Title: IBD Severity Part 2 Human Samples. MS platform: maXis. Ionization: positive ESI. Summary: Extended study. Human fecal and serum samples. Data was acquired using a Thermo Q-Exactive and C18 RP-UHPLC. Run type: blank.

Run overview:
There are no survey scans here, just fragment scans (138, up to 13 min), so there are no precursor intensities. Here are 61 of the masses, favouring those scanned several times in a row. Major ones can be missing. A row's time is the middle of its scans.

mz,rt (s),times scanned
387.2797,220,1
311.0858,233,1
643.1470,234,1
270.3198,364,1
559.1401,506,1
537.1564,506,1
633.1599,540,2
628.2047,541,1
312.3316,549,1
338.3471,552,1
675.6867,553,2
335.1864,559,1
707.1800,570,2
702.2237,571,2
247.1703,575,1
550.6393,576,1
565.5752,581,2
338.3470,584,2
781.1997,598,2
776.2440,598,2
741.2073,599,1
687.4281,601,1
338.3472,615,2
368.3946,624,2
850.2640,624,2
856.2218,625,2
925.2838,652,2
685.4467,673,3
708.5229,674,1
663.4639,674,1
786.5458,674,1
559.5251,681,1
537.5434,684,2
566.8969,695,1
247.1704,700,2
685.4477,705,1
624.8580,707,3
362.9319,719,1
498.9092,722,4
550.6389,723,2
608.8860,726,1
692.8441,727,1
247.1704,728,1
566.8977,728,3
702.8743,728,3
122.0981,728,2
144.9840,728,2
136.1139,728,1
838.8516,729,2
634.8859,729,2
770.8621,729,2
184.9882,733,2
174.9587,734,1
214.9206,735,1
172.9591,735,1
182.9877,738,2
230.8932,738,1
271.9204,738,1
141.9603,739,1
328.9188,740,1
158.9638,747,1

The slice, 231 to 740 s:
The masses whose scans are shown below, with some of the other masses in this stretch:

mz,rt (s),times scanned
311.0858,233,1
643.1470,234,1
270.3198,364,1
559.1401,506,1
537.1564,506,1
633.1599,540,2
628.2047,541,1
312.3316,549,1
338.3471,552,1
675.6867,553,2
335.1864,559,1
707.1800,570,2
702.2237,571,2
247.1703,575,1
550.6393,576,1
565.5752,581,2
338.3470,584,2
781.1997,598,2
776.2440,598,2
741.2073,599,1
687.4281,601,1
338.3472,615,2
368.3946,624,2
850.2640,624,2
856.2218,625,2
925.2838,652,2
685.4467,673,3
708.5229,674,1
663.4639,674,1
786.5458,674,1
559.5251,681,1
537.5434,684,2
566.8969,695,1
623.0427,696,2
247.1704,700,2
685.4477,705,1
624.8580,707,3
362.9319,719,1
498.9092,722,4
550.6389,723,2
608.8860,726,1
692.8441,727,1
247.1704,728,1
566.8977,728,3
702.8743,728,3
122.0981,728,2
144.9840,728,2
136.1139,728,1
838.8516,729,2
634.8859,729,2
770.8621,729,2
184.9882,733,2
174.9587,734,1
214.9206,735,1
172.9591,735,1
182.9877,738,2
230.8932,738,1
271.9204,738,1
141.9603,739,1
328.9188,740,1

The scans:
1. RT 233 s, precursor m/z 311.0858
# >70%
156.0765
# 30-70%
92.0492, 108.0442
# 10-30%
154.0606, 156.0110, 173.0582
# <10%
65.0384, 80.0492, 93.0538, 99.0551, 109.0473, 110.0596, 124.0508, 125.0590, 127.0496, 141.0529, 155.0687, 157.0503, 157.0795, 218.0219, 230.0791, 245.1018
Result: Tentatively Sulfadimethoxine, COc1cc(NS(=O)(=O)c2ccc(N)cc2)nc(OC)n1 (C12H14N4O4S, [M+H]+). A better scan would help confirm this. Estimated probability 0.66.
Chance of each structure for C12H14N4O4S [M+H]+: Sulfadimethoxine, COc1cc(NS(=O)(=O)c2ccc(N)cc2)nc(OC)n1 (66%); Sulfadoxine, COc1ncnc(NS(=O)(=O)c2ccc(N)cc2)c1OC (7%); sulphamoprine, COc1cc(OC)nc(NS(=O)(=O)c2ccc(N)cc2)n1 (5%); something else (22%)
Fragment ions: 245.1018 C12H13N4O2+ (H2O2S lost); 218.0219 C6H8N3O4S+ (C6H7N lost); 156.0765 C6H10N3O2+ (C6H5NO2S lost); 156.0110 C6H6NO2S+ (C6H9N3O2 lost); 155.0687 C8H11O3+ (C4H4N4OS lost); 154.0606 C6H8N3O2+ (C6H7NO2S lost); 141.0529 C7H9O3+ (C5H6N4OS lost); 127.0496 C5H7N2O2+ (C7H8N2O2S lost); 110.0596 C6H8NO+; 108.0442 C6H6NO+; 92.0492 C6H6N+; 65.0384 C5H5+

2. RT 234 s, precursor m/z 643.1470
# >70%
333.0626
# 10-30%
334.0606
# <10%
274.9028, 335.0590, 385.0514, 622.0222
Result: Elutes with scan 1, and the two masses fit one molecule, C12H14N4O4S, as [M+H]+ there and [2M+Na]+ here. Going by this scan only: Best ion formula, uncertain: C27H31O18+. A better scan would help confirm this. Estimated probability 0.71.
Fragment ions: 385.0514 C19H13O9+; 335.0590 C12H15O11+

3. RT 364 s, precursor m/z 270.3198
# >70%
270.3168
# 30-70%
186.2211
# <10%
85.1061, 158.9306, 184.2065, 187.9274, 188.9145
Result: Best ion formula, uncertain: C18H40N+. Estimated probability 0.89. Likely class: Organonitrogen compounds. A better scan would help confirm this.
Fragment ions: 270.3168 C18H40N+ (precursor); 186.2211 C12H28N+ (C6H12 lost); 184.2065 C12H26N+ (C6H14 lost)

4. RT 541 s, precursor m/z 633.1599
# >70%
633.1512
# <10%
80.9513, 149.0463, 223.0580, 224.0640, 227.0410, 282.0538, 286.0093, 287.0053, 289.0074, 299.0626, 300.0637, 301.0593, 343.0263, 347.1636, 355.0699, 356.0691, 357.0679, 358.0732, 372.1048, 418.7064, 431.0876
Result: Reads as siloxane background ion. A better scan would help confirm this. Estimated probability 0.93.

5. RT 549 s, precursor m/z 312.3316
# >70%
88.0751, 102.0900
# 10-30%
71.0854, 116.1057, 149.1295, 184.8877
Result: Best ion formula, uncertain: C20H42NO+. Estimated probability 0.80.
Chance of each structure for C20H41NO [M+H]+: 4-hexadecylmorpholine, CCCCCCCCCCCCCCCCN1CCOCC1 (8%); Icosanamide, CCCCCCCCCCCCCCCCCCCC(N)=O (4%); something else (88%)
Fragment ions: 116.1057 C6H14NO+ (C14H28 lost); 102.0900 C5H12NO+; 88.0751 C4H10NO+; 71.0854 C5H11+

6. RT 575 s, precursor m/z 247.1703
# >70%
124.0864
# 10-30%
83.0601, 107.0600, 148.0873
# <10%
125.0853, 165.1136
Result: Best ion formula, uncertain: C12H19N6+. Estimated probability 0.74.
Fragment ions: 165.1136 C8H13N4+ (C4H6N2 lost); 148.0873 C8H10N3+ (C4H9N3 lost); 124.0864 C6H10N3+ (C6H9N3 lost); 107.0600 C6H7N2+ (C6H12N4 lost); 83.0601 C4H7N2+ (C8H12N4 lost)

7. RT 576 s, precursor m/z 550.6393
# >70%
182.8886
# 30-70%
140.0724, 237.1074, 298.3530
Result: Reads as inorganic or metal-containing ion. A better scan would help confirm this. Estimated probability 0.73.

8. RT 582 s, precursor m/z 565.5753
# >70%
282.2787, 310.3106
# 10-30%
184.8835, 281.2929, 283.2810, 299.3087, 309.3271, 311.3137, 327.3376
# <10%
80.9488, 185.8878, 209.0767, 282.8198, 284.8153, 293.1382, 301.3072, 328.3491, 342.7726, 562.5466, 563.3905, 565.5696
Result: Likely N-[2-(hexadecanoylamino)ethyl]octadecanamide, CCCCCCCCCCCCCCCCCC(=O)NCCNC(=O)CCCCCCCCCCCCCCC or a close isomer (C36H72N2O2, [M+H]+). Estimated probability 0.72.
Fragment ions: 565.5696 C36H73N2O2+ (precursor); 327.3376 C20H43N2O+; 310.3106 C20H40NO+; 309.3271 C20H41N2+; 301.3072 C19H41O2+; 282.2787 C18H36NO+; 281.2929 C18H37N2+

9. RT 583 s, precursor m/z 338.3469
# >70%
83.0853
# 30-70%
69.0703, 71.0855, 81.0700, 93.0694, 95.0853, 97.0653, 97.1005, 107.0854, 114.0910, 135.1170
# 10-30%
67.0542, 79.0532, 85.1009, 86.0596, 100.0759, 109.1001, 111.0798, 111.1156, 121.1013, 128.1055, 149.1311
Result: C22H44NO+; most likely C22H43NO as [M+H]+. No structure assigned. Estimated probability 0.92.
Fragment ions: 149.1311 C11H17+; 135.1170 C10H15+; 128.1055 C7H14NO+; 121.1013 C9H13+; 114.0910 C6H12NO+; 111.1156 C8H15+; 111.0798 C7H11O+; 109.1001 C8H13+; 107.0854 C8H11+; 100.0759 C5H10NO+; 97.1005 C7H13+; 97.0653 C6H9O+; 95.0853 C7H11+; 93.0694 C7H9+; 86.0596 C4H8NO+; 85.1009 C6H13+; 83.0853 C6H11+; 81.0700 C6H9+; 79.0532 C6H7+; 71.0855 C5H11+; 69.0703 C5H9+; 67.0542 C5H7+

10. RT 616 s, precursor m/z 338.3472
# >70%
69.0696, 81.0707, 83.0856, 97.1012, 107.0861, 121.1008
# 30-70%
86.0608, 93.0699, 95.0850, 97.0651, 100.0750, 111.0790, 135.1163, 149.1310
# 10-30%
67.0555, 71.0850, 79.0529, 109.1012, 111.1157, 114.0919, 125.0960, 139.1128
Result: Best ion formula, uncertain: C22H44NO+. A better scan would help confirm this. Estimated probability 0.70.
Fragment ions: 149.1310 C11H17+; 139.1128 C9H15O+ (C13H29N lost); 135.1163 C10H15+; 125.0960 C8H13O+; 121.1008 C9H13+; 114.0919 C6H12NO+; 111.1157 C8H15+; 111.0790 C7H11O+; 109.1012 C8H13+; 107.0861 C8H11+; 100.0750 C5H10NO+; 97.1012 C7H13+; 97.0651 C6H9O+; 95.0850 C7H11+; 93.0699 C7H9+; 86.0608 C4H8NO+; 83.0856 C6H11+; 81.0707 C6H9+; 79.0529 C6H7+; 71.0850 C5H11+; 69.0696 C5H9+; 67.0555 C5H7+

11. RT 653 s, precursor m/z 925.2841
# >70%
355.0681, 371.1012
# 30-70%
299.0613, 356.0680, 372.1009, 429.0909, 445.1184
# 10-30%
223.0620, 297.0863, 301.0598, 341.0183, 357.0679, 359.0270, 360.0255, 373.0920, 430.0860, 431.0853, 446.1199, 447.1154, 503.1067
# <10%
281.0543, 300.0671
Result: Reads as siloxane background ion. Estimated probability 0.95.

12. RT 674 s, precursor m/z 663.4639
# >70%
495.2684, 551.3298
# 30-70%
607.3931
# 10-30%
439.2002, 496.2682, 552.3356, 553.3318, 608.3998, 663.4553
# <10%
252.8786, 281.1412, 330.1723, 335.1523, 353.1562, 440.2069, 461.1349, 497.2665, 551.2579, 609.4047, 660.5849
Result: Likely Tris(2,4-di-tert-butylphenyl)phosphate, CC(C)(C)c1ccc(OP(=O)(Oc2ccc(C(C)(C)C)cc2C(C)(C)C)Oc2ccc(C(C)(C)C)cc2C(C)(C)C)c(C(C)(C)C)c1 (C42H63O4P, [M+H]+). Estimated probability 0.83.
Chance of each structure for C42H63O4P [M+H]+: Tris(2,4-di-tert-butylphenyl)phosphate, CC(C)(C)c1ccc(OP(=O)(Oc2ccc(C(C)(C)C)cc2C(C)(C)C)Oc2ccc(C(C)(C)C)cc2C(C)(C)C)c(C(C)(C)C)c1 (83%); something else (17%)
Fragment ions: 663.4553 C42H64O4P+ (precursor); 607.3931 C38H56O4P+ (C4H8 lost); 551.3298 C34H48O4P+ (C8H16 lost); 495.2684 C30H40O4P+ (C12H24 lost); 439.2002 C26H32O4P+

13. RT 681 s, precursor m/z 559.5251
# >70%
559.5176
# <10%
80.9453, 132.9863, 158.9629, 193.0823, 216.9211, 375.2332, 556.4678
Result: Reads as inorganic or metal-containing ion. A better scan would help confirm this. Estimated probability 0.61.

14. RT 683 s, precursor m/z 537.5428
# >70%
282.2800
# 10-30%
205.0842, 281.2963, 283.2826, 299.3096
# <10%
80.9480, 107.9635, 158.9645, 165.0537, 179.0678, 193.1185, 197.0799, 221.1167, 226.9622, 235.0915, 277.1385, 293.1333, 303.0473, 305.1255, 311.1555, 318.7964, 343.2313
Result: [M+H]+ of C34H68N2O2; a weak lead is N-[2-(hexadecanoylamino)ethyl]hexadecanamide, CCCCCCCCCCCCCCCC(=O)NCCNC(=O)CCCCCCCCCCCCCCC or something close to it. Estimated probability 0.67. Likely class: Fatty Acyls.
Fragment ions: 282.2800 C18H36NO+; 281.2963 C18H37N2+

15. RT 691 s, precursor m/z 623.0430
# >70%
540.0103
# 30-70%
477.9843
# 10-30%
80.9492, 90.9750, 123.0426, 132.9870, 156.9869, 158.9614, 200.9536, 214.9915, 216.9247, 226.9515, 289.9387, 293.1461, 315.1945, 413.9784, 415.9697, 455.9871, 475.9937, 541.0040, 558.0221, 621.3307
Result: Reads as inorganic or metal-containing ion. A better scan would help confirm this. Estimated probability 0.74.

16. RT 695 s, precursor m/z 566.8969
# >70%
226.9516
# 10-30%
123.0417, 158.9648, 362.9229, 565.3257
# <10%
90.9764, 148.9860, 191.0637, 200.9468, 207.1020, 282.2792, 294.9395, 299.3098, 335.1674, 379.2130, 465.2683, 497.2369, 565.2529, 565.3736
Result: Reads as inorganic or metal-containing ion. A better scan would help confirm this. Estimated probability 0.50.

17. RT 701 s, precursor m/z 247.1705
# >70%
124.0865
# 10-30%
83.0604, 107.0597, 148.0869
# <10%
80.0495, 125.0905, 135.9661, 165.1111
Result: Best ion formula, uncertain: C12H19N6+. Estimated probability 0.74.
Fragment ions: 165.1111 C8H13N4+ (C4H6N2 lost); 148.0869 C8H10N3+ (C4H9N3 lost); 124.0865 C6H10N3+ (C6H9N3 lost); 107.0597 C6H7N2+ (C6H12N4 lost); 83.0604 C4H7N2+ (C8H12N4 lost); 80.0495 C5H6N+ (C7H13N5 lost)

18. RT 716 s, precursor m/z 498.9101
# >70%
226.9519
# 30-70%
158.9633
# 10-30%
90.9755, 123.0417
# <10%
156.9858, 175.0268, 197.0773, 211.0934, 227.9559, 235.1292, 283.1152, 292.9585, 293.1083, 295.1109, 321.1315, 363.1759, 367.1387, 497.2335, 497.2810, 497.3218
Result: Reads as inorganic or metal-containing ion. A better scan would help confirm this. Estimated probability 0.75.

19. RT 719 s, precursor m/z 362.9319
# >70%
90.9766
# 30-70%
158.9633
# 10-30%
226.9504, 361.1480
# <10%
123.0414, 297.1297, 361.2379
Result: Reads as inorganic or metal-containing ion. Estimated probability 0.80.

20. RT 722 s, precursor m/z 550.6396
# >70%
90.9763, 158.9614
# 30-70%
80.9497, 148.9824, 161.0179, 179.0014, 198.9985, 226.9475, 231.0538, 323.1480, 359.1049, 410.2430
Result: Reads as inorganic or metal-containing ion. A better scan would help confirm this. Estimated probability 0.69.

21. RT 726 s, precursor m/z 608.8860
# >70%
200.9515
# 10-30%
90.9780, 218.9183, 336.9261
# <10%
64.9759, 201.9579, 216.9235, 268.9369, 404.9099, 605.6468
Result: Reads as inorganic or metal-containing ion. Estimated probability 0.80.

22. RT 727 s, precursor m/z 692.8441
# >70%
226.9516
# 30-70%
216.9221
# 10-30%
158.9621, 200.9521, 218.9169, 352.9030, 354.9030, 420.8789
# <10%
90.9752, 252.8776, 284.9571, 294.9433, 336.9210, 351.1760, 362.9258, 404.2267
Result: Reads as inorganic or metal-containing ion. Estimated probability 0.80.

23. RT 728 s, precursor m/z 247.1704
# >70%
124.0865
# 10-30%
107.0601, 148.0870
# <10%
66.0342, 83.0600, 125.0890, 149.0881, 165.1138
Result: Best ion formula, uncertain: C12H19N6+. Estimated probability 0.74.
Fragment ions: 148.0870 C8H10N3+ (C4H9N3 lost); 124.0865 C6H10N3+ (C6H9N3 lost); 107.0601 C6H7N2+ (C6H12N4 lost); 83.0600 C4H7N2+ (C8H12N4 lost); 66.0342 C4H4N+ (C8H15N5 lost)

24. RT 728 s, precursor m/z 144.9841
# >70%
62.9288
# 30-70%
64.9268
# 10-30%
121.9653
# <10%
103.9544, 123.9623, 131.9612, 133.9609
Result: Reads as inorganic or metal-containing ion. Estimated probability 0.80.

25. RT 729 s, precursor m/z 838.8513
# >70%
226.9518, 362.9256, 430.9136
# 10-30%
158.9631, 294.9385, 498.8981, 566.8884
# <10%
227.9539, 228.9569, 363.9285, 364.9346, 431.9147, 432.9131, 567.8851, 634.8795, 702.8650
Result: Likely salt cluster ion: C12H8O20F6Na11+. Estimated probability 0.89.

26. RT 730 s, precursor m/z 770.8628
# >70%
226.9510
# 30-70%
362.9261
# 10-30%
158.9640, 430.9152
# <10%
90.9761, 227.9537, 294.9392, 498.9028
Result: Likely salt cluster ion: C11H7O18F6Na10+. A better scan would help confirm this. Estimated probability 0.82.

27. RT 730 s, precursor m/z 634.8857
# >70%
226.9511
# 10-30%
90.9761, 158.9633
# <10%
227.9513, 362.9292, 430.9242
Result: Reads as inorganic or metal-containing ion. Estimated probability 0.80.

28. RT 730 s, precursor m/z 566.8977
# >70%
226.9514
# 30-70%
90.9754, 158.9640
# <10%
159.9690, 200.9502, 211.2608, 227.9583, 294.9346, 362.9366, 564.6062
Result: Reads as inorganic or metal-containing ion. Estimated probability 0.80.

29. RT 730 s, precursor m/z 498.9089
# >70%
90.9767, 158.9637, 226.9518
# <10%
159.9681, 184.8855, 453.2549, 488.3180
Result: Likely salt cluster ion: C7H3O10F6Na6+. Estimated probability 0.96.

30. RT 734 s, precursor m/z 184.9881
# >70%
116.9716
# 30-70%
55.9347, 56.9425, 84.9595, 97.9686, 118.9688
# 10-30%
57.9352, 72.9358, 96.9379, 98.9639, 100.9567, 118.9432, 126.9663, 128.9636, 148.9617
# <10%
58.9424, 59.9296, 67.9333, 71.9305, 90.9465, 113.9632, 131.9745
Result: Reads as inorganic or metal-containing ion. Estimated probability 0.80.

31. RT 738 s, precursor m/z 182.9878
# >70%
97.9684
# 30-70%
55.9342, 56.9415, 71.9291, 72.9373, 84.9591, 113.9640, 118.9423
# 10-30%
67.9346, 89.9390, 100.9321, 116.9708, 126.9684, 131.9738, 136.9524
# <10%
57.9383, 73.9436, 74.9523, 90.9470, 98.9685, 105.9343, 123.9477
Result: Reads as inorganic or metal-containing ion. Estimated probability 0.80.

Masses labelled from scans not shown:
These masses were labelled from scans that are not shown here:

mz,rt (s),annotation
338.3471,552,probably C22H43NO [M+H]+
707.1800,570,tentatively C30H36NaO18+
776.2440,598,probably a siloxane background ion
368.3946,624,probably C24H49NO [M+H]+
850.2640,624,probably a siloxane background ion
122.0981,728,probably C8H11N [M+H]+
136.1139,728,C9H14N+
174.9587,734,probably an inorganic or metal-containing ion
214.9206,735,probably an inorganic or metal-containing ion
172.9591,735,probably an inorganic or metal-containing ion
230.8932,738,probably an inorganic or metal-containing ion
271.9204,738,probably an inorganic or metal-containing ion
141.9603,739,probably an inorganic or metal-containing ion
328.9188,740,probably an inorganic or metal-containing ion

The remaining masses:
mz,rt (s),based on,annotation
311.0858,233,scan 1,"tentatively Sulfadimethoxine, C12H14N4O4S [M+H]+, often an added standard"
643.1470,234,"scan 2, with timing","tentatively C27H31O18+, though it may just be [2M+Na]+ of the molecule that gives 311.0858 (tentatively Sulfadimethoxine), often an added standard"
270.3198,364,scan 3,tentatively C18H40N+
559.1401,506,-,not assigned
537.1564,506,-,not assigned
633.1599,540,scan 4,probably a siloxane background ion
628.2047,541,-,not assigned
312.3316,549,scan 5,tentatively C20H42NO+
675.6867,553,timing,probably [2M+H]+ of the molecule that gives 338.3471 (C22H43NO)
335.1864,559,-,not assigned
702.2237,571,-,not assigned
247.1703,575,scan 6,tentatively C12H19N6+
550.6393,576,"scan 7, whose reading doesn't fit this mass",not assigned
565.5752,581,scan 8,"likely N-[2-(hexadecanoylamino)ethyl]octadecanamide or an isomer, C36H72N2O2 [M+H]+, usually a lab contaminant"
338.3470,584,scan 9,probably C22H43NO [M+H]+
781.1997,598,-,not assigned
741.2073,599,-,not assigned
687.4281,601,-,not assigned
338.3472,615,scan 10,tentatively C22H44NO+
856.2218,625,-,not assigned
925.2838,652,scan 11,probably a siloxane background ion
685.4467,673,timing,"probably [M+Na]+ of the molecule that gives 663.4639 (likely Tris(2,4-di-tert-butylphenyl)phosphate), usually a lab contaminant"
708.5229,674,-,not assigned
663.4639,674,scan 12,"likely Tris(2,4-di-tert-butylphenyl)phosphate, C42H63O4P [M+H]+, usually a lab contaminant"
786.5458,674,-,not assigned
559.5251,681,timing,"probably [M+Na]+ of the molecule that gives 537.5434 (tentatively N-[2-(hexadecanoylamino)ethyl]hexadecanamide or an isomer), usually a lab contaminant"
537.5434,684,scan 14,"tentatively N-[2-(hexadecanoylamino)ethyl]hexadecanamide or an isomer, C34H68N2O2 [M+H]+, usually a lab contaminant"
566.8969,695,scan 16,probably an inorganic or metal-containing ion
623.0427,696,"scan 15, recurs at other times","probably an inorganic or metal-containing ion (perhaps background, or a peak's tail)"
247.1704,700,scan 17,tentatively C12H19N6+
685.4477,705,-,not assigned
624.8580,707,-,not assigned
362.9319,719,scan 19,probably an inorganic or metal-containing ion
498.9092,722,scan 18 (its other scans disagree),probably an inorganic or metal-containing ion
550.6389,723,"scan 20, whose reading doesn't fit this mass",not assigned
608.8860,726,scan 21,probably an inorganic or metal-containing ion
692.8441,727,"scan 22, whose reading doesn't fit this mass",not assigned
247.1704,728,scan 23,tentatively C12H19N6+
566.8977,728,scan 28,probably an inorganic or metal-containing ion
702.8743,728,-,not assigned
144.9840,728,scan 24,probably an inorganic or metal-containing ion
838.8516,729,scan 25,probably a salt cluster ion
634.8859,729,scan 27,probably an inorganic or metal-containing ion
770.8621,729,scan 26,probably a salt cluster ion
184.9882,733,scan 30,probably an inorganic or metal-containing ion
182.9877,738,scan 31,probably an inorganic or metal-containing ion

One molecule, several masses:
- At 552 s, 2 masses probably come from one molecule, C22H43NO: 338.3471 [M+H]+ and 675.6867 [2M+H]+.
- At 674 s, 2 masses probably come from one molecule, likely Tris(2,4-di-tert-butylphenyl)phosphate (C42H63O4P), usually a lab contaminant: 663.4639 [M+H]+ and 685.4467 [M+Na]+.
- At 684 s, 2 masses probably come from one molecule, tentatively N-[2-(hexadecanoylamino)ethyl]hexadecanamide or an isomer (C34H68N2O2), usually a lab contaminant: 537.5434 [M+H]+ and 559.5251 [M+Na]+.